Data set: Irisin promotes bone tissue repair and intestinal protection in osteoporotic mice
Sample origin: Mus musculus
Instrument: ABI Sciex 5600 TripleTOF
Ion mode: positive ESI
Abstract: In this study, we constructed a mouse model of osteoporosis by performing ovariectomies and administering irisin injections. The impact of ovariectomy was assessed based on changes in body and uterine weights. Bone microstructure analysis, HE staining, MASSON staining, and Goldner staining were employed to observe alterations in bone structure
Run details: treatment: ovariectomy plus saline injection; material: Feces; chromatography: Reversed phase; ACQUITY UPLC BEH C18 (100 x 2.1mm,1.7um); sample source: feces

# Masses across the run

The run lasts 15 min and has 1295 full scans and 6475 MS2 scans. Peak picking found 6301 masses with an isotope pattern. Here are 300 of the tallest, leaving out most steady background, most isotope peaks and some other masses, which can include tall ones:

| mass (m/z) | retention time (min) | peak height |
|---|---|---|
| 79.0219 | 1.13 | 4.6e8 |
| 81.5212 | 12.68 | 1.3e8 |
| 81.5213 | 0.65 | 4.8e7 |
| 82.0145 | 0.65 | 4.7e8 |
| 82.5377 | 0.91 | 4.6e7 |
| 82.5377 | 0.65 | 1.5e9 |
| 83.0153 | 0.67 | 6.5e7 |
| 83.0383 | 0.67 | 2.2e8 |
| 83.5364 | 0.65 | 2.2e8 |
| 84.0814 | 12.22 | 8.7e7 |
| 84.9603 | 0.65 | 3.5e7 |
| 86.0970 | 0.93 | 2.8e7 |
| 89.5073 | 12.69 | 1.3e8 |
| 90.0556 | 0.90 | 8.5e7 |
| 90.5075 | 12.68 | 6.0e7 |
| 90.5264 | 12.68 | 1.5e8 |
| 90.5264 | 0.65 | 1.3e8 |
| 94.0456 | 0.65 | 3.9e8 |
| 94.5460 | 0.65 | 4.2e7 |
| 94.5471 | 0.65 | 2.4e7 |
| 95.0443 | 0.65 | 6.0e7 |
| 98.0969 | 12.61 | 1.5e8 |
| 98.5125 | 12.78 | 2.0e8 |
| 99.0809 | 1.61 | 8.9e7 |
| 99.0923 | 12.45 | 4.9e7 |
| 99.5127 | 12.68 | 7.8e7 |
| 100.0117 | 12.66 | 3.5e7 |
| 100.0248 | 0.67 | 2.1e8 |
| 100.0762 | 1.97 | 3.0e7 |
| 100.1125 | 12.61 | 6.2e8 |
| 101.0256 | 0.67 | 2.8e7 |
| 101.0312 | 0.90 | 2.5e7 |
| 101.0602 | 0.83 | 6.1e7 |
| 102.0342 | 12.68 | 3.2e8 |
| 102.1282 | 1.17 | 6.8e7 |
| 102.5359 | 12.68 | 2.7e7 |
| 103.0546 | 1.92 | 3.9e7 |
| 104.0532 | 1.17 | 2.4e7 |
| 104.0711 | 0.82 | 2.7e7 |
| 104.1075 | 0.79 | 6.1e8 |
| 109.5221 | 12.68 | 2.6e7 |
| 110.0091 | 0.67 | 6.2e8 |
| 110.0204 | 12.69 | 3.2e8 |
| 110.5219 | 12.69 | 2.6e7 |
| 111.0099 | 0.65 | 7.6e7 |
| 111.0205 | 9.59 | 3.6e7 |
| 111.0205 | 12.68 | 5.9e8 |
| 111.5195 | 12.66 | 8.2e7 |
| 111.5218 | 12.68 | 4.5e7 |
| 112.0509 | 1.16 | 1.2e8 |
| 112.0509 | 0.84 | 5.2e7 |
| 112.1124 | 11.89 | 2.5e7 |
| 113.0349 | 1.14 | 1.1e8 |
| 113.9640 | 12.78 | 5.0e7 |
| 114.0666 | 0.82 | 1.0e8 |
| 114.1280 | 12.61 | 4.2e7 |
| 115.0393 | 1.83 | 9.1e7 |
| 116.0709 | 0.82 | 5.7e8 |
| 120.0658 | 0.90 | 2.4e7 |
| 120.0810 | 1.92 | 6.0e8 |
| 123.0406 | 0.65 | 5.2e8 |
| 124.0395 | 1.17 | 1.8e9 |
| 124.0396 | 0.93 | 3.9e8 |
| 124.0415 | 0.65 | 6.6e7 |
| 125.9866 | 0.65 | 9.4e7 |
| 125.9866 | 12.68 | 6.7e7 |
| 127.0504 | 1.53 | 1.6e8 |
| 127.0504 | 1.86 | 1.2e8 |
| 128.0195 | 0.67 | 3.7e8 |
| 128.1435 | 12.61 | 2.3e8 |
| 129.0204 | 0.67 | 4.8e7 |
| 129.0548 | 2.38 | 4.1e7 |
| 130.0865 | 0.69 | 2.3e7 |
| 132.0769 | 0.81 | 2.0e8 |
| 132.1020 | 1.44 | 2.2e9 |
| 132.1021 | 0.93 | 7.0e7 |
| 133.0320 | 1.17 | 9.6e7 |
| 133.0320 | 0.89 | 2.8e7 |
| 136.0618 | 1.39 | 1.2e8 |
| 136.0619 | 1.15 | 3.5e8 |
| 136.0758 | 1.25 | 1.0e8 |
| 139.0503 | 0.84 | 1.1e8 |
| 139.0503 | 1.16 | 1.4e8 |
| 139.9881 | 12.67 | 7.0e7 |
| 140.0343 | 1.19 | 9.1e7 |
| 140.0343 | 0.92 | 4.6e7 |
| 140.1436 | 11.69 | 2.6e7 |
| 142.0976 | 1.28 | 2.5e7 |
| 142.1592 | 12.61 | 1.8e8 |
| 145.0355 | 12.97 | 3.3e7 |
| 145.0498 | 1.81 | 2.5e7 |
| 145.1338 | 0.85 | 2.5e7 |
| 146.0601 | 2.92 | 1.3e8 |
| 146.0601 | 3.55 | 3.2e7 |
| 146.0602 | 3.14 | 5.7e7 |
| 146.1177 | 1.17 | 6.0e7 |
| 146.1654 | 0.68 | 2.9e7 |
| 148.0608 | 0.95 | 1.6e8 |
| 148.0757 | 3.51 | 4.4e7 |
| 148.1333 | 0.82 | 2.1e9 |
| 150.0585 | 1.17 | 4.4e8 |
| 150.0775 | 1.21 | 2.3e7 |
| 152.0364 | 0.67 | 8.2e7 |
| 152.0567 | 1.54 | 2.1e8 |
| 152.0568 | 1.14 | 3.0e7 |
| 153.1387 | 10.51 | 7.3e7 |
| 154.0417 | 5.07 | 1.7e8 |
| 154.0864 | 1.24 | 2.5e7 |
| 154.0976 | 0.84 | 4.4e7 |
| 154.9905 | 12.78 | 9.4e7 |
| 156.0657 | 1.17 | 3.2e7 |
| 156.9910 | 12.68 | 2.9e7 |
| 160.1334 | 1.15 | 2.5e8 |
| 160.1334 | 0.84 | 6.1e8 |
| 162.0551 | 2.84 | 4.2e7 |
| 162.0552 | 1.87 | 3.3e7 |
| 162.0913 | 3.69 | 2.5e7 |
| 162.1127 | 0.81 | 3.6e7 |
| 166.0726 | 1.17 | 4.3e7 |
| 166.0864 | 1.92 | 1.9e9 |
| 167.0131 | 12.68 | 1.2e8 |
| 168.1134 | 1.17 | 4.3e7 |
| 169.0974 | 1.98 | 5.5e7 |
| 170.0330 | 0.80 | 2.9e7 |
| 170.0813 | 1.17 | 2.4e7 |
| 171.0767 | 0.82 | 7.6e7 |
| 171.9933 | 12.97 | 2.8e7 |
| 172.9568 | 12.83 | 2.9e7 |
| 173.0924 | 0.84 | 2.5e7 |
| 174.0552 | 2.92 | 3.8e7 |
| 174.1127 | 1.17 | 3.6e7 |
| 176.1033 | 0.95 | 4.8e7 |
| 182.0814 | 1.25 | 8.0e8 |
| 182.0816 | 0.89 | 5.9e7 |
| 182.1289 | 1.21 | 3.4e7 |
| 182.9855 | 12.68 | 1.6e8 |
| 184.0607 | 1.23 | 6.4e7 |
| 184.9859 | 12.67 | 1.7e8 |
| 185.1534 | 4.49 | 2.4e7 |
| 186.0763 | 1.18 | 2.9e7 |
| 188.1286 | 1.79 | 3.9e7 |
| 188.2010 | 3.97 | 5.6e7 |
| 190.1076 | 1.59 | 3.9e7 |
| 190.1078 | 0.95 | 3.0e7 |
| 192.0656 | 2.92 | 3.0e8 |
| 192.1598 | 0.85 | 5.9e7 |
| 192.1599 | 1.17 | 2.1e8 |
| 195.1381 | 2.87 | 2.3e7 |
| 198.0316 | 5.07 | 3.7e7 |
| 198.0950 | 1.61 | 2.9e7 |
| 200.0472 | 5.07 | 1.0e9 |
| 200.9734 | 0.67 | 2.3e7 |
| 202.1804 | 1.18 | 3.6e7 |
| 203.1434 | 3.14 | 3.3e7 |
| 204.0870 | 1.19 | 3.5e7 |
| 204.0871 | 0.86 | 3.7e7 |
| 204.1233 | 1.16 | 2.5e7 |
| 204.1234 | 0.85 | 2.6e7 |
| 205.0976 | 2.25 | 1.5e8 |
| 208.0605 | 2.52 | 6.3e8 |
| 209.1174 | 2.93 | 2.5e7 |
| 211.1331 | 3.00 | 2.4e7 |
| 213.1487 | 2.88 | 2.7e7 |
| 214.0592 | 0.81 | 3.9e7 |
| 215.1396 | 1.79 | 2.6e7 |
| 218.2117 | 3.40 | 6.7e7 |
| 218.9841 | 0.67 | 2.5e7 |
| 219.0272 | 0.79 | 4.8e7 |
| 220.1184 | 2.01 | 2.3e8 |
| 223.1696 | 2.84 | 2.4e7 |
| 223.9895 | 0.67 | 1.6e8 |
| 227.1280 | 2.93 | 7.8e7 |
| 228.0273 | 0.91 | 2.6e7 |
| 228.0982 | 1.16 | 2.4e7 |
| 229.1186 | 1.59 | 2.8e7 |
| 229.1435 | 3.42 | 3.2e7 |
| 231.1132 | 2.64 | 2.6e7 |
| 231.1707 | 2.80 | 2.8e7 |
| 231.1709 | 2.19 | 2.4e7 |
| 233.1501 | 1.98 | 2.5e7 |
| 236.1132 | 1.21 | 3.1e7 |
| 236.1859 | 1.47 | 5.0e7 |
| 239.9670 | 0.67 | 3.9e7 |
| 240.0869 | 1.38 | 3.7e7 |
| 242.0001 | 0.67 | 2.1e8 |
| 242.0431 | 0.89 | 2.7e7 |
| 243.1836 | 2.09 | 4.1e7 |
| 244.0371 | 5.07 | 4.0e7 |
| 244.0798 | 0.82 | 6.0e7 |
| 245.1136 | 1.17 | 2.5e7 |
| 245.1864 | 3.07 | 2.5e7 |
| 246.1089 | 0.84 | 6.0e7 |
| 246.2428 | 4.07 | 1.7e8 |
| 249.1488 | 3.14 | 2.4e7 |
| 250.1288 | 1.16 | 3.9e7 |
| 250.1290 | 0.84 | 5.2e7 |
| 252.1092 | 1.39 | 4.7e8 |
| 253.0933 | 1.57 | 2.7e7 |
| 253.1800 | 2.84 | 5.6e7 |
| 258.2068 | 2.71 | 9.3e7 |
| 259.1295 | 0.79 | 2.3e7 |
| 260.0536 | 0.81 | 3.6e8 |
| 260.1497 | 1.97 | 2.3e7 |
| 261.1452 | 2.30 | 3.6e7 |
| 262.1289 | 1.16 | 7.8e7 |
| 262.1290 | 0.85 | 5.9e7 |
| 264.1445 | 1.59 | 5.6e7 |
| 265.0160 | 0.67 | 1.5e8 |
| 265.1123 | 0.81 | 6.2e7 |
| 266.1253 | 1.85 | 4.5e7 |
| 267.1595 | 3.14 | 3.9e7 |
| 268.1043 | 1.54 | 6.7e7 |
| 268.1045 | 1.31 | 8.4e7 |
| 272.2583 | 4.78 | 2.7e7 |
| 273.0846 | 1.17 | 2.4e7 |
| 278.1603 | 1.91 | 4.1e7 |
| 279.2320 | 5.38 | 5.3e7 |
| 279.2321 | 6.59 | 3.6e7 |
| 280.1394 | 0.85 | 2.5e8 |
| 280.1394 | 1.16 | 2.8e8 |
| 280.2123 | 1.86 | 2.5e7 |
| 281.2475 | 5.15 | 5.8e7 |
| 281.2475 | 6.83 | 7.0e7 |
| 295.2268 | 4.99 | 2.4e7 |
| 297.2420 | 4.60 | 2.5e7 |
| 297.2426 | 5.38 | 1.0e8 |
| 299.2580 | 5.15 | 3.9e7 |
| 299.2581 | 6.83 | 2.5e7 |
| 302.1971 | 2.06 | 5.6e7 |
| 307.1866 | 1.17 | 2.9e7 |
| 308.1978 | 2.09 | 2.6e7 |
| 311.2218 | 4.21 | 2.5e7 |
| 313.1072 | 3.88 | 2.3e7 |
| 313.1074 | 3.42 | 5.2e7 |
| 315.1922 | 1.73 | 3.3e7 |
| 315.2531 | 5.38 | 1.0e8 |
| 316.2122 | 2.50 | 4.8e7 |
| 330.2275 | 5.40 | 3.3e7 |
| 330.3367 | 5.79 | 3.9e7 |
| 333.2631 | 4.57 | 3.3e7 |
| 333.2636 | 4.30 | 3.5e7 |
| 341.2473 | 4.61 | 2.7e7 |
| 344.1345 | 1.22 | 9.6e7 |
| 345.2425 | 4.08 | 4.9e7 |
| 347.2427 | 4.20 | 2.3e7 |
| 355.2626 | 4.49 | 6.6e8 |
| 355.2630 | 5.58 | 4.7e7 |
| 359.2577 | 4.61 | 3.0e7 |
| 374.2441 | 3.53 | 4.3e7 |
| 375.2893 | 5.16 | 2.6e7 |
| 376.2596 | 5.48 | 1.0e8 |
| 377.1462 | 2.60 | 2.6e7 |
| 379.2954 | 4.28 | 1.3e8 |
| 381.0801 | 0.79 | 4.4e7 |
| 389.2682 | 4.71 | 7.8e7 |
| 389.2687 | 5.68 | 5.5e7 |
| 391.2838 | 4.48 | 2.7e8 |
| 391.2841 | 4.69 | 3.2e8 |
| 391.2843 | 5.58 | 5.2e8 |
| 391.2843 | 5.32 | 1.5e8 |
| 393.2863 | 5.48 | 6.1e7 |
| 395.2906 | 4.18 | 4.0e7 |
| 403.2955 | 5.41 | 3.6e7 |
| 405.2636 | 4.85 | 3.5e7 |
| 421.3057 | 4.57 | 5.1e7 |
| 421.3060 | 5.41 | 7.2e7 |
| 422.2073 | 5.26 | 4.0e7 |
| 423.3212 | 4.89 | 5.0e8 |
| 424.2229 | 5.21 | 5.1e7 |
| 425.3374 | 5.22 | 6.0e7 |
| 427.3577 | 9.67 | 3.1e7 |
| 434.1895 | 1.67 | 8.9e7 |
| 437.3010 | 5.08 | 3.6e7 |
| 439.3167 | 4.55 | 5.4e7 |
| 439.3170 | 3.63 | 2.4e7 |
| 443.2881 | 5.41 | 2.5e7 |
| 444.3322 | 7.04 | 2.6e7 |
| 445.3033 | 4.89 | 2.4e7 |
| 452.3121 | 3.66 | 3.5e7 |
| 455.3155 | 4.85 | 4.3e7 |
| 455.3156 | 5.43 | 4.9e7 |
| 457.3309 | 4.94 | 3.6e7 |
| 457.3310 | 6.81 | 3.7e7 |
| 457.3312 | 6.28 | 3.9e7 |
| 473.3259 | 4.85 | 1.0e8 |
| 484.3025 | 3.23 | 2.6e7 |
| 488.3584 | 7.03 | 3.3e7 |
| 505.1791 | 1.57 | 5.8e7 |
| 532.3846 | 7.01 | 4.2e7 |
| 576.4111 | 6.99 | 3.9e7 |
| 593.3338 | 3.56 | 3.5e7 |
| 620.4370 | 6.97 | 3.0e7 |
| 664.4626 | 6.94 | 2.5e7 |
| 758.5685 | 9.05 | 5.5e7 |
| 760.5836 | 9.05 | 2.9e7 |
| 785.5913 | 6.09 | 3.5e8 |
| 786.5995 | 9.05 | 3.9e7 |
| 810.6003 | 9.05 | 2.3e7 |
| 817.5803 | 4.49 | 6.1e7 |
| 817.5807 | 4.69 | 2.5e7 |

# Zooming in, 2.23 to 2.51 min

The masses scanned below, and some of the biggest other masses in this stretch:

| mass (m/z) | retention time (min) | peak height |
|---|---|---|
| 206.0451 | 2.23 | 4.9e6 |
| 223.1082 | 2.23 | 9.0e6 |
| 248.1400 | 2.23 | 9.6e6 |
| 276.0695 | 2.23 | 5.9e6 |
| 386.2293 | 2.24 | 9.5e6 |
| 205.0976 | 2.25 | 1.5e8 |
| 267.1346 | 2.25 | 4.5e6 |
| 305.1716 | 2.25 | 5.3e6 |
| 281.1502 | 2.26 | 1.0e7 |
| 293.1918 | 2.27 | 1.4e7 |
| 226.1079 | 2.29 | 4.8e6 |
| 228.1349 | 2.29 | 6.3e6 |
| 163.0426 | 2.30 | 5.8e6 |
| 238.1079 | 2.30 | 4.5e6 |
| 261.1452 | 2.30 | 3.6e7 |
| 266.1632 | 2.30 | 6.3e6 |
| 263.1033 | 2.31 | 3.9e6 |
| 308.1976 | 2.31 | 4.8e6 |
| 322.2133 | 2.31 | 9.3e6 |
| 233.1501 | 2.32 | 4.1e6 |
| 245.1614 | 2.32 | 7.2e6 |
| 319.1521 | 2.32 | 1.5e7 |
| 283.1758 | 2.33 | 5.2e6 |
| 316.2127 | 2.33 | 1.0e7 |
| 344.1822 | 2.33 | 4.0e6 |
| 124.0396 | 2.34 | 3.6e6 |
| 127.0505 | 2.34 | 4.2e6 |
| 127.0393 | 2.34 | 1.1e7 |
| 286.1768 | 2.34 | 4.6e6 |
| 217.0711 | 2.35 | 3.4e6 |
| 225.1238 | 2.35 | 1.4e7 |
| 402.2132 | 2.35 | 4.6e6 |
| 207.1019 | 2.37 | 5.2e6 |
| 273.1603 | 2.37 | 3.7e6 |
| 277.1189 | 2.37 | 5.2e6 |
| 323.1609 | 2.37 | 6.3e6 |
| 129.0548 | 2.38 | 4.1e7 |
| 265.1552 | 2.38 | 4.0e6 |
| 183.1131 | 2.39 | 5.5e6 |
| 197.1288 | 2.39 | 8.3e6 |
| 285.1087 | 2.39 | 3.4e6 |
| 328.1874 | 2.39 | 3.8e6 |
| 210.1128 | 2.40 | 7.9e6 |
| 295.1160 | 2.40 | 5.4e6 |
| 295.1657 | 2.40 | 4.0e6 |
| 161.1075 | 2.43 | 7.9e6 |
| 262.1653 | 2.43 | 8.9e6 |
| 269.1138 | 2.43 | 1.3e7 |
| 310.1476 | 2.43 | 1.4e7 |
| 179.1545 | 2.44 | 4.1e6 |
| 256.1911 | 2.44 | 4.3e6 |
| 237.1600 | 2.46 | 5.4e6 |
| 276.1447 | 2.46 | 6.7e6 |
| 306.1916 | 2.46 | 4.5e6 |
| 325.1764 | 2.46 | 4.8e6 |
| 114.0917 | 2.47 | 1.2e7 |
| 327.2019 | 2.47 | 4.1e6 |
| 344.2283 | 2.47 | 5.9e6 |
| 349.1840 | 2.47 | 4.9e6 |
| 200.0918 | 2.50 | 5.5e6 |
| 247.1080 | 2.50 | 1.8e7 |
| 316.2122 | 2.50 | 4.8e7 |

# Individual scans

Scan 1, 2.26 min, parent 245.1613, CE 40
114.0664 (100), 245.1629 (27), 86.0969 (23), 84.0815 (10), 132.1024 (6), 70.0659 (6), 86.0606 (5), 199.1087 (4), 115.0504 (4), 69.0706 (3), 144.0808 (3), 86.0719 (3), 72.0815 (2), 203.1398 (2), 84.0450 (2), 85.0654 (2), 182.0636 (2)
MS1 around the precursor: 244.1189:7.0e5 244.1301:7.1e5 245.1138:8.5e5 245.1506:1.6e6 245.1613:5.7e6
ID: C10H21N4O3+; most likely C10H20N4O3 as [M+H]+. No structure assigned. (p = 0.95). Class: Carboxylic acids and derivatives.
Peak formulas, by exact mass:
  70.0659 C4H8N+ loss of C6H13N3O3
  84.0815 C5H10N+ loss of C5H11N3O3
  86.0606 C4H8NO+ loss of C6H13N3O2
  86.0969 C5H12N+ loss of C5H9N3O3
  114.0664 C4H8N3O+ loss of C6H13NO2
  115.0504 C4H7N2O2+ loss of C6H14N2O
  132.1024 C6H14NO2+ loss of C4H7N3O
  199.1087 C9H15N2O3+ loss of CH6N2
  245.1629 C10H21N4O3+ (precursor)
Structure candidates for C10H20N4O3 [M+H]+, most likely first:
  CCC(C)C(NC(=O)CN(C)C(=N)N)C(=O)O 10%
  CC(C)CC(NC(=O)CN(C)C(=N)N)C(=O)O 10%
  other 80%

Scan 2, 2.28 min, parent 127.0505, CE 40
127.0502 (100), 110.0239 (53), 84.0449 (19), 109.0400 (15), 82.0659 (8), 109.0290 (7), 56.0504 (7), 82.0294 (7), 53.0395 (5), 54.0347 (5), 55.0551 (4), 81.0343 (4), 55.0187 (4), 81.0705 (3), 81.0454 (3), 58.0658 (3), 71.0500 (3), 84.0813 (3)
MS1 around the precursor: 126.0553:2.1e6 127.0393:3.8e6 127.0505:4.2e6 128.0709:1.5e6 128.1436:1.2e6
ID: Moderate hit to Thymine, Cc1c[nH]c(=O)[nH]c1=O; C5H6N2O2 as [M+H]+. The formula is firmer than the structure.
Peak formulas, by exact mass:
  54.0347 C3H4N+ loss of C2H3NO2
  56.0504 C3H6N+ loss of C2HNO2
  81.0454 C4H5N2+ loss of CH2O2
  82.0294 C4H4NO+ loss of CH3NO
  84.0449 C4H6NO+ loss of HNCO
  109.0400 C5H5N2O+ loss of H2O
  110.0239 C5H4NO2+ loss of NH3
  127.0502 C5H7N2O2+ (precursor)

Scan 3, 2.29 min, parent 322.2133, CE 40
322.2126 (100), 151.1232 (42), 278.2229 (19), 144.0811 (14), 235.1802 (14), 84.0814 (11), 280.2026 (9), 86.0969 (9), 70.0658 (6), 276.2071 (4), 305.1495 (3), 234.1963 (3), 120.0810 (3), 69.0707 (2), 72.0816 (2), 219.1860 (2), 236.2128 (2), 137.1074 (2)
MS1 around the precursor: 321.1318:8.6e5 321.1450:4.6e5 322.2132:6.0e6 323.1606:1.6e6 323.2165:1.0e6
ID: Best ion formula, uncertain: C17H28N3O3+. (p = 0.77).
Peak formulas, by exact mass:
  69.0707 C5H9+
  70.0658 C4H8N+
  72.0816 C4H10N+
  84.0814 C5H10N+
  86.0969 C5H12N+
  120.0810 C8H10N+
  137.1074 C8H13N2+ loss of C9H15NO3
  144.0811 C10H10N+ loss of C7H18N2O3
  151.1232 C9H15N2+ loss of C8H13NO3
  219.1860 C14H23N2+ loss of C3H5NO3
  234.1963 C14H24N3+ loss of C3H4O3
  236.2128 C14H26N3+ loss of C3H2O3
  276.2071 C16H26N3O+ loss of CH2O2
  278.2229 C16H28N3O+ loss of CO2
  280.2026 C15H26N3O2+ loss of C2H2O
  322.2126 C17H28N3O3+ (precursor)
Structure candidates for C17H27N3O3 [M+H]+, most likely first:
  CC(=O)NC(CCCCNCCCCc1cccnc1)C(=O)O (in silico) 16%
  other 84%

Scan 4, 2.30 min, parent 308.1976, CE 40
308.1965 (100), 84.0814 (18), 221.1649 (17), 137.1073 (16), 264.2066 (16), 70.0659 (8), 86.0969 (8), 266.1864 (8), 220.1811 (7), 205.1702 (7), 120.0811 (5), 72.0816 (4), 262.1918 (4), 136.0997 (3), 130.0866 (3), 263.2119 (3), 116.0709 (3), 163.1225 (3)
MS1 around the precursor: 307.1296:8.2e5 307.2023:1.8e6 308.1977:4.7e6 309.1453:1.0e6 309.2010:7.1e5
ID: Best ion formula, uncertain: C16H26N3O3+. (p = 0.78).
Peak formulas, by exact mass:
  70.0659 C4H8N+
  72.0816 C4H10N+
  84.0814 C5H10N+
  86.0969 C5H12N+
  116.0709 C5H10NO2+ loss of C11H16N2O
  120.0811 C8H10N+ loss of C8H16N2O3
  130.0866 C6H12NO2+ loss of C10H14N2O
  136.0997 C8H12N2+•
  137.1073 C8H13N2+ loss of C8H13NO3
  205.1702 C13H21N2+ loss of C3H5NO3
  220.1811 C13H22N3+ loss of C3H4O3
  221.1649 C13H21N2O+ loss of C3H5NO2
  262.1918 C15H24N3O+ loss of CH2O2
  266.1864 C14H24N3O2+ loss of C2H2O
  308.1965 C16H26N3O3+ (precursor)

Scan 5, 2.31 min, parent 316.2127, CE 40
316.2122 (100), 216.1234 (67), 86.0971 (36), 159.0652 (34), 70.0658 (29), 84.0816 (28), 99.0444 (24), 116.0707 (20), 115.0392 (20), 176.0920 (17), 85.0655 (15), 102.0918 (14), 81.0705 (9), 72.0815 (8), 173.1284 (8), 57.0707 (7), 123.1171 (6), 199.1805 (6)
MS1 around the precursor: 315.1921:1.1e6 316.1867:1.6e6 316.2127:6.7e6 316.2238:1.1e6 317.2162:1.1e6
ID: [M+H]+ of C16H29NO5; best candidate, uncertain: COC(=O)CCC(=O)OCCN1C(C)(C)CC(O)CC1(C)C. (p = 0.54).
Peak formulas, by exact mass:
  57.0707 C4H9+
  70.0658 C4H8N+
  72.0815 C4H10N+
  81.0705 C6H9+
  84.0816 C5H10N+
  85.0655 C5H9O+
  86.0971 C5H12N+
  99.0444 C5H7O2+
  102.0918 C5H12NO+
  115.0392 C5H7O3+
  116.0707 C5H10NO2+
  123.1171 C9H15+ loss of C7H15NO5
  159.0652 C7H11O4+ loss of C9H19NO
  176.0920 C7H14NO4+ loss of C9H16O
  216.1234 C10H18NO4+ loss of C6H12O
  316.2122 C16H30NO5+ (precursor)
Structure candidates for C16H29NO5 [M+H]+, most likely first:
  COC(=O)CCC(=O)OCCN1C(C)(C)CC(O)CC1(C)C 54%
  C=C(CC(=O)OC)OOCCN1C(C)(C)CC(O)CC1(C)C 4%
  other 42%

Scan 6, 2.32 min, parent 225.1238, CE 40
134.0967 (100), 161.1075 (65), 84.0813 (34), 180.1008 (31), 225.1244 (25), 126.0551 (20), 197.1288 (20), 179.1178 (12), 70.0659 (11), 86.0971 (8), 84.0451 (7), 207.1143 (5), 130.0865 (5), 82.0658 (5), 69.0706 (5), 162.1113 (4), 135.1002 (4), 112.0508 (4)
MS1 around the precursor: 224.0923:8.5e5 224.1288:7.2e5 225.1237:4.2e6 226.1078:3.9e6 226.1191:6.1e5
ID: The ion is C11H17N2O3+. (p = 0.98).
Peak formulas, by exact mass:
  69.0706 C5H9+ loss of C6H8N2O3
  70.0659 C4H8N+ loss of C7H9NO3
  82.0658 C5H8N+ loss of C6H9NO3
  84.0451 C4H6NO+ loss of C7H11NO2
  84.0813 C5H10N+ loss of C6H7NO3
  86.0971 C5H12N+ loss of C6H5NO3
  126.0551 C6H8NO2+ loss of C5H9NO
  130.0865 C6H12NO2+ loss of C5H5NO
  134.0967 C9H12N+ loss of C2H5NO3
  161.1075 C10H13N2+ loss of CH2O2 + H2O
  179.1178 C10H15N2O+ loss of CH2O2
  197.1288 C10H17N2O2+ loss of CO
  207.1143 C11H15N2O2+ loss of H2O
  225.1244 C11H17N2O3+ (precursor)

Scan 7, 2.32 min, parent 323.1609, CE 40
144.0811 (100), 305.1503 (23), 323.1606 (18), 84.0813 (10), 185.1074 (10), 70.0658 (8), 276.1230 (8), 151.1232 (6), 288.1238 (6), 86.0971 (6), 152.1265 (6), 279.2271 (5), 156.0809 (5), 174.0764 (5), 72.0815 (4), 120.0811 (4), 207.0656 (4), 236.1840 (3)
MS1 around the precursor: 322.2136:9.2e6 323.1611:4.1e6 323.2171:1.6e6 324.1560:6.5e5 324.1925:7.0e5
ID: C16H23N2O5+; most likely C16H22N2O5 as [M+H]+. No structure assigned. (p = 0.93).
Peak formulas, by exact mass:
  70.0658 C4H8N+
  84.0813 C5H10N+
  86.0971 C5H12N+
  144.0811 C10H10N+ loss of C6H13NO5
  151.1232 C9H15N2+ loss of C7H8O5
  156.0809 C11H10N+ loss of C5H13NO5
  174.0764 C7H12NO4+ loss of C9H11NO
  185.1074 C12H13N2+ loss of C4H10O5
  276.1230 C15H18NO4+ loss of CH5NO
  288.1238 C16H18NO4+ loss of H2O + NH3
  305.1503 C16H21N2O4+ loss of H2O
  323.1606 C16H23N2O5+ (precursor)
Structure candidates for C16H22N2O5 [M+H]+, most likely first:
  OCC1OC(O)C(NCCc2c[nH]c3ccccc23)C(O)C1O (in silico) 7%
  NCCc1cn(C2OC(CO)C(O)C(O)C2O)c2ccccc12 6%
  OCC1OC(NCCc2c[nH]c3ccccc23)C(O)C(O)C1O (in silico) 3%
  other 84%

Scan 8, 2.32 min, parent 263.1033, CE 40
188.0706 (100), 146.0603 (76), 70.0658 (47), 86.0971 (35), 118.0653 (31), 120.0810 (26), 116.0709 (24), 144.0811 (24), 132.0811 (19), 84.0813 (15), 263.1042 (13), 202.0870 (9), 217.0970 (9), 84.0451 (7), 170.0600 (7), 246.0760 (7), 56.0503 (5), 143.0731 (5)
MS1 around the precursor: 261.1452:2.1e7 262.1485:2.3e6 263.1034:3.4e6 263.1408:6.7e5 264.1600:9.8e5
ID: C13H15N2O4+; most likely C13H14N2O4 as [M+H]+. No structure assigned. (p = 0.93).
Peak formulas, by exact mass:
  56.0503 C3H6N+
  70.0658 C4H8N+ loss of C9H7NO4
  84.0451 C4H6NO+ loss of C9H9NO3
  84.0813 C5H10N+ loss of C8H5NO4
  116.0709 C5H10NO2+ loss of C8H5NO2
  118.0653 C8H8N+ loss of C5H7NO4
  120.0810 C8H10N+ loss of C5H5NO4
  132.0811 C9H10N+ loss of C4H5NO4
  144.0811 C10H10N+ loss of C3H5NO4
  146.0603 C9H8NO+ loss of C4H7NO3
  170.0600 C11H8NO+ loss of C2H7NO3
  188.0706 C11H10NO2+ loss of C2H5NO2
  202.0870 C12H12NO2+ loss of CH3NO2
  217.0970 C12H13N2O2+ loss of CH2O2
  246.0760 C13H12NO4+ loss of NH3
  263.1042 C13H15N2O4+ (precursor)

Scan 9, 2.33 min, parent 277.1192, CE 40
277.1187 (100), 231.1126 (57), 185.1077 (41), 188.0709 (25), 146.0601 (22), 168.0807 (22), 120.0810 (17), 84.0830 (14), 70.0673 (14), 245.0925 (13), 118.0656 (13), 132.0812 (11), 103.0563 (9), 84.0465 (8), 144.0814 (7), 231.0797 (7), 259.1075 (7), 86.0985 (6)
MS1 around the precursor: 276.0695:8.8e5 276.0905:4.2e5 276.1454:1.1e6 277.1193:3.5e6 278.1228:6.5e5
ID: C14H17N2O4+; most likely C14H16N2O4 as [M+H]+. No structure assigned. (p = 0.92).
Peak formulas, by exact mass:
  118.0656 C8H8N+ loss of C6H9NO4
  120.0810 C8H10N+ loss of C6H7NO4
  132.0812 C9H10N+ loss of C5H7NO4
  144.0814 C10H10N+ loss of C4H7NO4
  146.0601 C9H8NO+ loss of C5H9NO3
  168.0807 C12H10N+ loss of C2H7NO4
  185.1077 C12H13N2+ loss of C2H4O4
  188.0709 C11H10NO2+ loss of C3H7NO2
  231.1126 C13H15N2O2+ loss of CH2O2
  245.0925 C13H13N2O3+ loss of CH4O
  259.1075 C14H15N2O3+ loss of H2O
  277.1187 C14H17N2O4+ (precursor)
Structure candidates for C14H16N2O4 [M+H]+, most likely first:
  N#CCCC(NC(Cc1ccccc1)C(=O)O)C(=O)O (in silico) 9%
  2-(1-carboxyethylamino)-3-(1H-indol-3-yl)propanoic acid, CC(NC(Cc1c[nH]c2ccccc12)C(=O)O)C(=O)O 4%
  other 87%

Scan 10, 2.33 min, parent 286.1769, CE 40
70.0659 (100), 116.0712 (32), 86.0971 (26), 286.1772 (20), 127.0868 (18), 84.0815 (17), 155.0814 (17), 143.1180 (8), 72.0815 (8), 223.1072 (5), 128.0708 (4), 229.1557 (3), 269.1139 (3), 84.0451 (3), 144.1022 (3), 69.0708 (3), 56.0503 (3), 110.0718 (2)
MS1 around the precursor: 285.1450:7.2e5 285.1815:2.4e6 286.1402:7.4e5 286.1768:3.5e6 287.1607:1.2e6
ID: C13H24N3O4+; most likely C13H23N3O4 as [M+H]+. No structure assigned. (p = 0.96).
Peak formulas, by exact mass:
  70.0659 C4H8N+
  72.0815 C4H10N+
  84.0815 C5H10N+
  86.0971 C5H12N+
  116.0712 C5H10NO2+ loss of C8H14N2O2
  127.0868 C6H11N2O+ loss of C7H13NO3
  128.0708 C6H10NO2+ loss of C7H14N2O2
  143.1180 C7H15N2O+ loss of C6H9NO3
  155.0814 C7H11N2O2+ loss of C6H13NO2
  286.1772 C13H24N3O4+ (precursor)
Structure candidates for C13H23N3O4 [M+H]+, most likely first:
  Gly-Pro-Ile, CCC(C)C(NC(=O)C1CCCN1C(=O)CN)C(=O)O 15%
  Gly-Pro-Leu, CC(C)CC(NC(=O)C1CCCN1C(=O)CN)C(=O)O 10%
  other 75%

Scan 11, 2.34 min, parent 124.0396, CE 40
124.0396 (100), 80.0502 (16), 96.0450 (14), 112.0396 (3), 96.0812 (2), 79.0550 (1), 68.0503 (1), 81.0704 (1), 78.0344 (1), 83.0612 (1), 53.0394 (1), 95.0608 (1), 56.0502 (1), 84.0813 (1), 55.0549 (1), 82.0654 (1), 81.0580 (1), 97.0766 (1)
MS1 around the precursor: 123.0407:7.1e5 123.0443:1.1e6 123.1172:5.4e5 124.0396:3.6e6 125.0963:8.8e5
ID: Formula C6H5NO2, ion [M+H]+. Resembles nicotinic acid (C(=O)(O)c1cccnc1) but not peak for peak; possibly an isomer. Ambiguous: Isonicotinic acid (O=C(O)c1ccncc1) fits too.
Peak formulas, by exact mass:
  53.0394 C4H5+ loss of C2HNO2
  68.0503 C4H6N+ loss of C2O2
  78.0344 C5H4N+ loss of CH2O2
  80.0502 C5H6N+ loss of CO2
  96.0450 C5H6NO+ loss of CO
  124.0396 C6H6NO2+ (precursor)

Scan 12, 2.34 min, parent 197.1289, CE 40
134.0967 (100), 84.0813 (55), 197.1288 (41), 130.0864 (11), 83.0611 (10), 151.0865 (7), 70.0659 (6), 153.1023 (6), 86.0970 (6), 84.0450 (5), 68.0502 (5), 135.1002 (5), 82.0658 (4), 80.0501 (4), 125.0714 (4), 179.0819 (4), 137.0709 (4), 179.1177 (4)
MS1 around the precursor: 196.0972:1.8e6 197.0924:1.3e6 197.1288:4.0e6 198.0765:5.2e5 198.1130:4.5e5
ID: The ion is C10H17N2O2+. (p = 0.97).
Peak formulas, by exact mass:
  68.0502 C4H6N+ loss of C6H11NO2
  70.0659 C4H8N+ loss of C6H9NO2
  80.0501 C5H6N+ loss of C5H11NO2
  82.0658 C5H8N+ loss of C5H9NO2
  83.0611 C4H7N2+ loss of C6H10O2
  84.0450 C4H6NO+ loss of C6H11NO
  84.0813 C5H10N+ loss of C5H7NO2
  86.0970 C5H12N+ loss of C5H5NO2
  125.0714 C6H9N2O+ loss of C4H8O
  130.0864 C6H12NO2+ loss of C4H5N
  134.0967 C9H12N+ loss of CH5NO2
  151.0865 C8H11N2O+ loss of C2H6O
  153.1023 C8H13N2O+ loss of C2H4O
  197.1288 C10H17N2O2+ (precursor)

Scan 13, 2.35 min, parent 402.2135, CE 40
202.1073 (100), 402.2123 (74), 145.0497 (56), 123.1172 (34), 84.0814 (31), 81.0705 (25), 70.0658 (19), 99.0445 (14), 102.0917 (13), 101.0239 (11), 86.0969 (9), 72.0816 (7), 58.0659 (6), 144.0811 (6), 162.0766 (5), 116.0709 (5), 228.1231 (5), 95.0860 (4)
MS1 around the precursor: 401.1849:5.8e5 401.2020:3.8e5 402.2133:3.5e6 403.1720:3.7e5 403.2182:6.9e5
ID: C19H32NO8+; most likely C19H31NO8 as [M+H]+. No structure assigned. (p = 0.92).
Peak formulas, by exact mass:
  58.0659 C3H8N+
  70.0658 C4H8N+
  72.0816 C4H10N+
  81.0705 C6H9+
  84.0814 C5H10N+
  86.0969 C5H12N+
  95.0860 C7H11+
  99.0445 C5H7O2+
  101.0239 C4H5O3+
  102.0917 C5H12NO+
  116.0709 C5H10NO2+
  123.1172 C9H15+
  144.0811 C10H10N+
  145.0497 C6H9O4+
  162.0766 C6H12NO4+
  202.1073 C9H16NO4+
  228.1231 C11H18NO4+ loss of C8H14O4
  402.2123 C19H32NO8+ (precursor)
Structure candidates for C19H31NO8 [M+H]+, most likely first:
  CC1(C)CC(OC(=O)CCC(=O)O)CC(C)(C)N1CCOC(=O)CCC(=O)O (in silico) 21%
  other 79%

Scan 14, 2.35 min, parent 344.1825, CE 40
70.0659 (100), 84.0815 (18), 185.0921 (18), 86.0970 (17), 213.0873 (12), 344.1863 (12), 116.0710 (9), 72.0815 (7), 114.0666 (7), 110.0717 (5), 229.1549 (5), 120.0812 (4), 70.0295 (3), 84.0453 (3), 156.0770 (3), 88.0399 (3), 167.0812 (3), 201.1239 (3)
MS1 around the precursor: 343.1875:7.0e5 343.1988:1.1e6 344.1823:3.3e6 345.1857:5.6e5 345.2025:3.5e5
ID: [M+H]+ of C15H25N3O6; a weak lead is Asp-Pro-Ile, CCC(C)C(NC(=O)C1CCCN1C(=O)C(N)CC(=O)O)C(=O)O or something close to it. (p = 0.51).
Peak formulas, by exact mass:
  70.0659 C4H8N+
  72.0815 C4H10N+
  84.0815 C5H10N+
  86.0970 C5H12N+
  110.0717 C5H8N3+
  114.0666 C4H8N3O+
  116.0710 C5H10NO2+
  120.0812 C8H10N+
  185.0921 C8H13N2O3+ loss of C7H13NO3
  213.0873 C9H13N2O4+ loss of C6H13NO2
  229.1549 C11H21N2O3+ loss of C4H5NO3
  344.1863 C15H26N3O6+ (precursor)
Structure candidates for C15H25N3O6 [M+H]+, most likely first:
  Asp-Pro-Ile, CCC(C)C(NC(=O)C1CCCN1C(=O)C(N)CC(=O)O)C(=O)O 25%
  Asp-Pro-Leu, CC(C)CC(NC(=O)C1CCCN1C(=O)C(N)CC(=O)O)C(=O)O 5%
  Asp-Ile-Pro, CCC(C)C(NC(=O)C(N)CC(=O)O)C(=O)N1CCCC1C(=O)O 4%
  Pro-Asp-Ile, CCC(C)C(NC(=O)C(CC(=O)O)NC(=O)C1CCCN1)C(=O)O 3%
  other 63%

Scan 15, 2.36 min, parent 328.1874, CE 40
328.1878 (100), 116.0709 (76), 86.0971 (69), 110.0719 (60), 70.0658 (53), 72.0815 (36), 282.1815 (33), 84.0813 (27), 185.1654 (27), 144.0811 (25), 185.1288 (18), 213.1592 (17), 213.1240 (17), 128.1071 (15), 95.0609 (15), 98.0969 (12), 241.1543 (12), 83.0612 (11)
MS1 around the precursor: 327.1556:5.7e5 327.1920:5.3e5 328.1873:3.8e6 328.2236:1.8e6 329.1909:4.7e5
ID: Best ion formula, uncertain: C15H26N3O5+. The call may need more than this one scan. (p = 0.65).
Peak formulas, by exact mass:
  70.0658 C4H8N+
  72.0815 C4H10N+
  83.0612 C4H7N2+
  84.0813 C5H10N+
  86.0971 C5H12N+
  95.0609 C5H7N2+
  98.0969 C6H12N+
  110.0719 C5H8N3+
  116.0709 C5H10NO2+
  128.1071 C7H14NO+
  144.0811 C10H10N+
  185.1288 C9H17N2O2+ loss of C6H9NO3
  185.1654 C10H21N2O+ loss of C5H5NO4
  213.1240 C10H17N2O3+ loss of C5H9NO2
  282.1815 C14H24N3O3+ loss of CH2O2
  328.1878 C15H26N3O5+ (precursor)
Structure candidates for C15H25N3O5 [M+H]+, most likely first:
  CC(C)C(NC(=O)C1CC(O)CN1C(=O)C1CCCN1)C(=O)O (in silico) 11%
  other 89%

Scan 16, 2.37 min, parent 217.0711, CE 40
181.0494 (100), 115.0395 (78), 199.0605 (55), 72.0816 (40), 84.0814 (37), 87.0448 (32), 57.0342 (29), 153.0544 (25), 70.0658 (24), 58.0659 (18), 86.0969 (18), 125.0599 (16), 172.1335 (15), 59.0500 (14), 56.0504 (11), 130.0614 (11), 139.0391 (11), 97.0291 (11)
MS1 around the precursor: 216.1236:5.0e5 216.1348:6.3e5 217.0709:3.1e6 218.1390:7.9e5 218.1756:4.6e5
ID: Neutral losses: H2O to 199.0605, 2 H2O to 181.0494, CH2O2 + H2O to 153.0544. Low-mass fragments fit 115.0395 C5H7O3+, 97.0291 C5H5O2+, 87.0448 C4H7O2+, 70.0658 C4H8N+, 59.0500 C3H7O+, 58.0659 C3H8N+, 57.0342 C3H5O+, 56.0504 C3H6N+.

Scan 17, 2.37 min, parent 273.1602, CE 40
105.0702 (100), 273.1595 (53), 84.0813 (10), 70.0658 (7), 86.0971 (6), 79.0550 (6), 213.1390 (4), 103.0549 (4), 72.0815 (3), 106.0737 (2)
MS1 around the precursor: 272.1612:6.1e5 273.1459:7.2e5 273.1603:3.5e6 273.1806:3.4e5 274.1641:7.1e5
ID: Best ion formula, uncertain: C16H21N2O2+. (p = 0.60).
Peak formulas, by exact mass:
  70.0658 C4H8N+
  79.0550 C6H7+ loss of C10H14N2O2
  84.0813 C5H10N+ loss of C11H11NO2
  86.0971 C5H12N+ loss of C11H9NO2
  103.0549 C8H7+ loss of C8H14N2O2
  105.0702 C8H9+ loss of C8H12N2O2
  213.1390 C14H17N2+ loss of C2H4O2
  273.1595 C16H21N2O2+ (precursor)

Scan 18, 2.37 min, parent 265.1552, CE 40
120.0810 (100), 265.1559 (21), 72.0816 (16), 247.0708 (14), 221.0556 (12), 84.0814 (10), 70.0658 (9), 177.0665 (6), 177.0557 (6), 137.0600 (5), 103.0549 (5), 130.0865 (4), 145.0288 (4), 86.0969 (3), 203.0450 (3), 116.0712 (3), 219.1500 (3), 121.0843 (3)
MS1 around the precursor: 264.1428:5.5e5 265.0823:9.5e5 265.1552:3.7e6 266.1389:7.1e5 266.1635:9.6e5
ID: Level 3: C14H20N2O3 | [M+H]+ | Phenylalanylvaline or isomer | CC(C)C(NC(=O)C(N)Cc1ccccc1)C(=O)O.
Peak formulas, by exact mass:
  70.0658 C4H8N+ loss of C10H13NO3
  72.0816 C4H10N+ loss of C10H11NO3
  84.0814 C5H10N+ loss of C9H11NO3
  86.0969 C5H12N+ loss of C9H9NO3
  103.0549 C8H7+ loss of C6H14N2O3
  120.0810 C8H10N+ loss of C6H11NO3
  219.1500 C13H19N2O+ loss of CH2O2
  265.1559 C14H21N2O3+ (precursor)

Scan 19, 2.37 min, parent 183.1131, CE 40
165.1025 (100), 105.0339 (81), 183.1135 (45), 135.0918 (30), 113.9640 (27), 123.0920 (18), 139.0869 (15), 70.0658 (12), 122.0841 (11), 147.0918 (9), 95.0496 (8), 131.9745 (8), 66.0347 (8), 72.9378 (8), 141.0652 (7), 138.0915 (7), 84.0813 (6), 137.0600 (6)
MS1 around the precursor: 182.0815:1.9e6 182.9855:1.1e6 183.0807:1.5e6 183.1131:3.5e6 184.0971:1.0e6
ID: Best ion formula, uncertain: C9H15N2O2+. A better scan would help confirm this. (p = 0.80) The spectrum may be mixed.
Peak formulas, by exact mass:
  66.0347 C4H4N+ loss of C5H11NO2
  70.0658 C4H8N+ loss of C5H7NO2
  84.0813 C5H10N+ loss of C4H5NO2
  95.0496 C6H7O+ loss of C3H8N2O
  105.0339 C7H5O+
  122.0841 C7H10N2+•
  123.0920 C7H11N2+ loss of C2H4O2
  135.0918 C8H11N2+ loss of CH4O2
  137.0600 C8H9O2+ loss of CH6N2
  138.0915 C8H12NO+ loss of CH3NO
  139.0869 C7H11N2O+ loss of C2H4O
  147.0918 C9H11N2+ loss of 2 H2O
  165.1025 C9H13N2O+ loss of H2O
  183.1135 C9H15N2O2+ (precursor)

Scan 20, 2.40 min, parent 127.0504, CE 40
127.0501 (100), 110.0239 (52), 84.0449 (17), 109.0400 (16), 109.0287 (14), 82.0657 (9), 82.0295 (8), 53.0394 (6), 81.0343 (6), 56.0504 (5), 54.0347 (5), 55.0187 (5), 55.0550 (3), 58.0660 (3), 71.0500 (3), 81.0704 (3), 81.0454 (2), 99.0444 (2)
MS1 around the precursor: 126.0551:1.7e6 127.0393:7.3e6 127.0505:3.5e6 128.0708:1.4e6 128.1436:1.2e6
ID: C5H6N2O2, [M+H]+: Thymine or an isomer (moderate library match). c1(=O)[nH]cc(C)c(=O)[nH]1.
Peak formulas, by exact mass:
  54.0347 C3H4N+ loss of C2H3NO2
  56.0504 C3H6N+ loss of C2HNO2
  81.0454 C4H5N2+ loss of CH2O2
  82.0295 C4H4NO+ loss of CH3NO
  84.0449 C4H6NO+ loss of HNCO
  109.0400 C5H5N2O+ loss of H2O
  110.0239 C5H4NO2+ loss of NH3
  127.0501 C5H7N2O2+ (precursor)

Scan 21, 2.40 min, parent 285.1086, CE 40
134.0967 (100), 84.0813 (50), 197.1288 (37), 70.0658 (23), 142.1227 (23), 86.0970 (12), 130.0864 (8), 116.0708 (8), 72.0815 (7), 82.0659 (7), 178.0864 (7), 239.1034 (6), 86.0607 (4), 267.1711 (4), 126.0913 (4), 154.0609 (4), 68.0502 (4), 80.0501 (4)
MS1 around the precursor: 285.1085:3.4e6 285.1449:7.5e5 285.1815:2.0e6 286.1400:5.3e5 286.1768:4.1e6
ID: Tentative formulas, best first: C12H17N2O6+, score 0.95. Top candidate: [M+H]+ of C12H16N2O6. Under C12H17N2O6+: fragment formulas: 239.1034 C11H15N2O4+, 197.1288 C10H17N2O2+, 178.0864 C10H12NO2+, 134.0967 C9H12N+, 130.0864 C6H12NO2+, 126.0913 C7H12NO+, 116.0708 C5H10NO2+, 86.0970 C5H12N+, 86.0607 C4H8NO+, 84.0813 C5H10N+, 82.0659 C5H8N+, 72.0815 C4H10N+, 70.0658 C4H8N+. The spectrum may be mixed.

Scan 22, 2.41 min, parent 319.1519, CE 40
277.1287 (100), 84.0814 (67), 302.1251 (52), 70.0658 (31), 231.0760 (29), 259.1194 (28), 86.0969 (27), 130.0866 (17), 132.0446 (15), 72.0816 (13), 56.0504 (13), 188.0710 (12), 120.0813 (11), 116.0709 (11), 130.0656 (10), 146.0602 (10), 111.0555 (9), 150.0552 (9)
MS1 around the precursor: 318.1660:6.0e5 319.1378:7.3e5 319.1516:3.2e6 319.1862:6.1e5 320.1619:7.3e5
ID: Low-mass fragments fit 130.0656 C9H8N+, 120.0813 C8H10N+, 116.0709 C5H10NO2+, 111.0555 C5H7N2O+, 86.0969 C5H12N+, 84.0814 C5H10N+, 72.0816 C4H10N+, 70.0658 C4H8N+, 56.0504 C3H6N+. Tentative formulas, best first: C14H27N2O2S2+, score 0.19.

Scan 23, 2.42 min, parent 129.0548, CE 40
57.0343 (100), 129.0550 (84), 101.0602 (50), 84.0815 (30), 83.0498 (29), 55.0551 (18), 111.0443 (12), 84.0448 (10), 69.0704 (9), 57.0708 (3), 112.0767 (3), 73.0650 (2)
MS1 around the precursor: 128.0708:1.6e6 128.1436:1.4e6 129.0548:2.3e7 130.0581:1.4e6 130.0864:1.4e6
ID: Putatively 4-Hydroxy-2,5-Dimethylfuran-3(2h)-One (C6H8O3, [M+H]+): CC1=C(O)C(=O)C(C)O1.
Peak formulas, by exact mass:
  55.0551 C4H7+ loss of C2H2O3
  57.0343 C3H5O+ loss of C3H4O2
  83.0498 C5H7O+ loss of CH2O2
  101.0602 C5H9O2+ loss of CO
  111.0443 C6H7O2+ loss of H2O
  129.0550 C6H9O3+ (precursor)

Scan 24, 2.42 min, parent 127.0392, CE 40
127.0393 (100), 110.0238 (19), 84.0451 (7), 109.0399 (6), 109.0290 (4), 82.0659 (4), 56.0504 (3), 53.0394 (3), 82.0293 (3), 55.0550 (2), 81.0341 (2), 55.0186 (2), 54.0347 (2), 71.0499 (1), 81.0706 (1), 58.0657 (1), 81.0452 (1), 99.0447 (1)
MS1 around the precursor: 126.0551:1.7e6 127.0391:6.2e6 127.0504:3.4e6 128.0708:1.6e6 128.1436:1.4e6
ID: The ion is C6H7O3+.

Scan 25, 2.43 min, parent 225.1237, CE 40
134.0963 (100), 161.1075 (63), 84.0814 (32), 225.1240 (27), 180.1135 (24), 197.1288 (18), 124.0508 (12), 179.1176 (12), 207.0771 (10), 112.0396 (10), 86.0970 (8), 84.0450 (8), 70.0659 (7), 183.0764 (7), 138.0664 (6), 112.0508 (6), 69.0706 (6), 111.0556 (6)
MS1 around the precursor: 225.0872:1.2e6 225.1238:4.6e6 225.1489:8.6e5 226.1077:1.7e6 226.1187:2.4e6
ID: The ion is C11H17N2O3+. (p = 0.97).
Peak formulas, by exact mass:
  69.0706 C5H9+ loss of C6H8N2O3
  70.0659 C4H8N+ loss of C7H9NO3
  84.0450 C4H6NO+ loss of C7H11NO2
  84.0814 C5H10N+ loss of C6H7NO3
  86.0970 C5H12N+ loss of C6H5NO3
  111.0556 C5H7N2O+ loss of C6H10O2
  112.0396 C5H6NO2+ loss of C6H11NO
  134.0963 C9H12N+ loss of C2H5NO3
  161.1075 C10H13N2+ loss of CH2O2 + H2O
  179.1176 C10H15N2O+ loss of CH2O2
  183.0764 C8H11N2O3+ loss of C3H6
  197.1288 C10H17N2O2+ loss of CO
  225.1240 C11H17N2O3+ (precursor)

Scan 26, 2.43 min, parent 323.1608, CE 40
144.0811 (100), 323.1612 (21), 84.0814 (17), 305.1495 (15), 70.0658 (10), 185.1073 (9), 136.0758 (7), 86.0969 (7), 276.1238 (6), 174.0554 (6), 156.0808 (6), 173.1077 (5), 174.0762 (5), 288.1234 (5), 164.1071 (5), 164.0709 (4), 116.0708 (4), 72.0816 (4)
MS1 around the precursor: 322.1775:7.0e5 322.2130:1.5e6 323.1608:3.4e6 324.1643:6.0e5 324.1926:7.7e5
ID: C16H23N2O5+; most likely C16H22N2O5 as [M+H]+. No structure assigned. (p = 0.89).
Peak formulas, by exact mass:
  70.0658 C4H8N+
  84.0814 C5H10N+
  86.0969 C5H12N+
  136.0758 C8H10NO+ loss of C8H13NO4
  144.0811 C10H10N+ loss of C6H13NO5
  156.0808 C11H10N+ loss of C5H13NO5
  164.0709 C9H10NO2+ loss of C7H13NO3
  164.1071 C10H14NO+ loss of C6H9NO4
  173.1077 C11H13N2+ loss of C5H10O5
  174.0554 C10H8NO2+ loss of C6H15NO3
  174.0762 C7H12NO4+ loss of C9H11NO
  185.1073 C12H13N2+ loss of C4H10O5
  276.1238 C15H18NO4+ loss of CH5NO
  288.1234 C16H18NO4+ loss of H2O + NH3
  305.1495 C16H21N2O4+ loss of H2O
  323.1612 C16H23N2O5+ (precursor)
Structure candidates for C16H22N2O5 [M+H]+, most likely first:
  OCC1OC(O)C(NCCc2c[nH]c3ccccc23)C(O)C1O (in silico) 7%
  NCCc1cn(C2OC(CO)C(O)C(O)C2O)c2ccccc12 6%
  OCC1OC(NCCc2c[nH]c3ccccc23)C(O)C(O)C1O (in silico) 3%
  other 84%

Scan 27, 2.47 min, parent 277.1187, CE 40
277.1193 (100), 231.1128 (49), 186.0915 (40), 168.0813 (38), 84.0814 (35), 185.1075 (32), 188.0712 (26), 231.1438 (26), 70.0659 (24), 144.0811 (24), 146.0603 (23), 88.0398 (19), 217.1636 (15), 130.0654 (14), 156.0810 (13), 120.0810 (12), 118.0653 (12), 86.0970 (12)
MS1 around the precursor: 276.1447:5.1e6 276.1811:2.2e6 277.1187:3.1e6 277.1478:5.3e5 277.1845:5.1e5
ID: C14H17N2O4+; most likely C14H16N2O4 as [M+H]+. No structure assigned. (p = 0.88).
Peak formulas, by exact mass:
  70.0659 C4H8N+
  84.0814 C5H10N+ loss of C9H7NO4
  86.0970 C5H12N+ loss of C9H5NO4
  88.0398 C3H6NO2+ loss of C11H11NO2
  118.0653 C8H8N+ loss of C6H9NO4
  120.0810 C8H10N+ loss of C6H7NO4
  130.0654 C9H8N+ loss of C5H9NO4
  144.0811 C10H10N+ loss of C4H7NO4
  146.0603 C9H8NO+ loss of C5H9NO3
  156.0810 C11H10N+ loss of C3H7NO4
  168.0813 C12H10N+ loss of C2H7NO4
  185.1075 C12H13N2+ loss of C2H4O4
  186.0915 C12H12NO+ loss of C2H5NO3
  188.0712 C11H10NO2+ loss of C3H7NO2
  231.1128 C13H15N2O2+ loss of CH2O2
  277.1193 C14H17N2O4+ (precursor)

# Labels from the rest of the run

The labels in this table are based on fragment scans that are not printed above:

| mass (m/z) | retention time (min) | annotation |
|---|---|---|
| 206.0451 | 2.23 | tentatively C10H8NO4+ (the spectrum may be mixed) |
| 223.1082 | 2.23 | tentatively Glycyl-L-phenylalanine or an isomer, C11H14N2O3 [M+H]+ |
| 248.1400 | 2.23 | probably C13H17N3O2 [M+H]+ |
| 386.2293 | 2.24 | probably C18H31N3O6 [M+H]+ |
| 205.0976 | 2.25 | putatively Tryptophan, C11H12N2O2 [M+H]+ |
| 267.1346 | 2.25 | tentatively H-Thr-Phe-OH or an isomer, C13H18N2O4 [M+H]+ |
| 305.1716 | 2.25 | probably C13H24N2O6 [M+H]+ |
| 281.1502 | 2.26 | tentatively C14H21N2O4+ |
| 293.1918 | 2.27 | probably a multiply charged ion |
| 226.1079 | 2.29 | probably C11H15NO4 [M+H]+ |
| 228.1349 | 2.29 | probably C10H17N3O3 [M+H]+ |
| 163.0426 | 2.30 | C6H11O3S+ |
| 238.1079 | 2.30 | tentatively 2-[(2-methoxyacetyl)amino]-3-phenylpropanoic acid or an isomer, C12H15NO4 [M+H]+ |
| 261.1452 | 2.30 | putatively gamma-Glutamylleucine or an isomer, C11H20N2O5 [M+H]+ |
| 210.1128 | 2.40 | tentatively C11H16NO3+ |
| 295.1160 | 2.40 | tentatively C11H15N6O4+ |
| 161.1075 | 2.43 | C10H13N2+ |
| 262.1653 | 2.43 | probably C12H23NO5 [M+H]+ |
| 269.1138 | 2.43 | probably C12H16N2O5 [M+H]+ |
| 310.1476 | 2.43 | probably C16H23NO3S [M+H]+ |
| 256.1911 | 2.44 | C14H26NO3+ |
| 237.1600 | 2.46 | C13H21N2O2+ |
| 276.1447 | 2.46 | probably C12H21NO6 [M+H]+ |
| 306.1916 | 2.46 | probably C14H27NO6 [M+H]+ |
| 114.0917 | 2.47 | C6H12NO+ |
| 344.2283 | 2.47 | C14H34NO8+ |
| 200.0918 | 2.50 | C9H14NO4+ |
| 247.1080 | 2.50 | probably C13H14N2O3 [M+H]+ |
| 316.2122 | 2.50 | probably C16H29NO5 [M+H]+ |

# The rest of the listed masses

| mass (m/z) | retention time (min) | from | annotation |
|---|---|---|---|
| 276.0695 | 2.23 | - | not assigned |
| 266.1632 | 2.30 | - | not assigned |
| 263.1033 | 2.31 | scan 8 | probably C13H14N2O4 [M+H]+ |
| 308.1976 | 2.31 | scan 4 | tentatively C16H26N3O3+ |
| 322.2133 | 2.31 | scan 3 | tentatively C17H28N3O3+ |
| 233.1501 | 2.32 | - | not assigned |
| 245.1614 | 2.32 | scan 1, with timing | probably [M+NH4]+ of the molecule that gives 228.1349 (C10H17N3O3) |
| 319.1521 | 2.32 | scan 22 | not assigned |
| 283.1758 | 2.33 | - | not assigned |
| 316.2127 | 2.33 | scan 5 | tentatively COC(=O)CCC(=O)OCCN1C(C)(C)CC(O)CC1(C)C, C16H29NO5 [M+H]+, usually a lab contaminant |
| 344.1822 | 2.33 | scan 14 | tentatively Asp-Pro-Ile or an isomer, C15H25N3O6 [M+H]+ |
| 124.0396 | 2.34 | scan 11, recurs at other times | tentatively nicotinic acid or an isomer, C6H5NO2 [M+H]+ (perhaps background, or a peak's tail) |
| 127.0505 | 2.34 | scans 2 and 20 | tentatively Thymine or an isomer, C5H6N2O2 [M+H]+ |
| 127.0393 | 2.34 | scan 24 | probably C6H7O3+ |
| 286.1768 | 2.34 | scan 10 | probably C13H23N3O4 [M+H]+ |
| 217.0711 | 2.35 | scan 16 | not assigned |
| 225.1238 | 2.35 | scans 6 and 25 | C11H17N2O3+ |
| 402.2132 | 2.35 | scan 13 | probably C19H31NO8 [M+H]+ |
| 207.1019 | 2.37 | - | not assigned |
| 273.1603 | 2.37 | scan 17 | tentatively C16H21N2O2+ |
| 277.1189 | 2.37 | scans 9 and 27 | probably C14H16N2O4 [M+H]+ |
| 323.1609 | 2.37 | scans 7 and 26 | probably C16H22N2O5 [M+H]+ |
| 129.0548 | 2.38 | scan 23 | putatively 4-Hydroxy-2,5-Dimethylfuran-3(2h)-One, C6H8O3 [M+H]+ |
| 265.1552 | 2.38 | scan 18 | tentatively Phenylalanylvaline or an isomer, C14H20N2O3 [M+H]+ |
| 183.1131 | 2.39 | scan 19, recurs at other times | tentatively C9H15N2O2+ (the spectrum may be mixed) (perhaps background, or a peak's tail) |
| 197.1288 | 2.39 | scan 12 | C10H17N2O2+ |
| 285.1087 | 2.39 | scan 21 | not assigned |
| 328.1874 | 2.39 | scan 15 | tentatively C15H26N3O5+ |
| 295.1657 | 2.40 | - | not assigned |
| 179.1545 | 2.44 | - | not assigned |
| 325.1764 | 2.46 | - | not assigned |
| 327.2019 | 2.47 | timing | probably [M+H]+ of the molecule that gives 344.2283 (C14H30O8) |
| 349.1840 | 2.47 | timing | probably [M+Na]+ of the molecule that gives 344.2283 (C14H30O8) |

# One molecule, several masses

- At 2.29 min, 2 masses probably come from one molecule, C10H17N3O3: 228.1349 [M+H]+ and 245.1614 [M+NH4]+.
- At 2.47 min, 3 masses probably come from one molecule, C14H30O8: 344.2283 [M+NH4]+, 327.2019 [M+H]+ and 349.1840 [M+Na]+.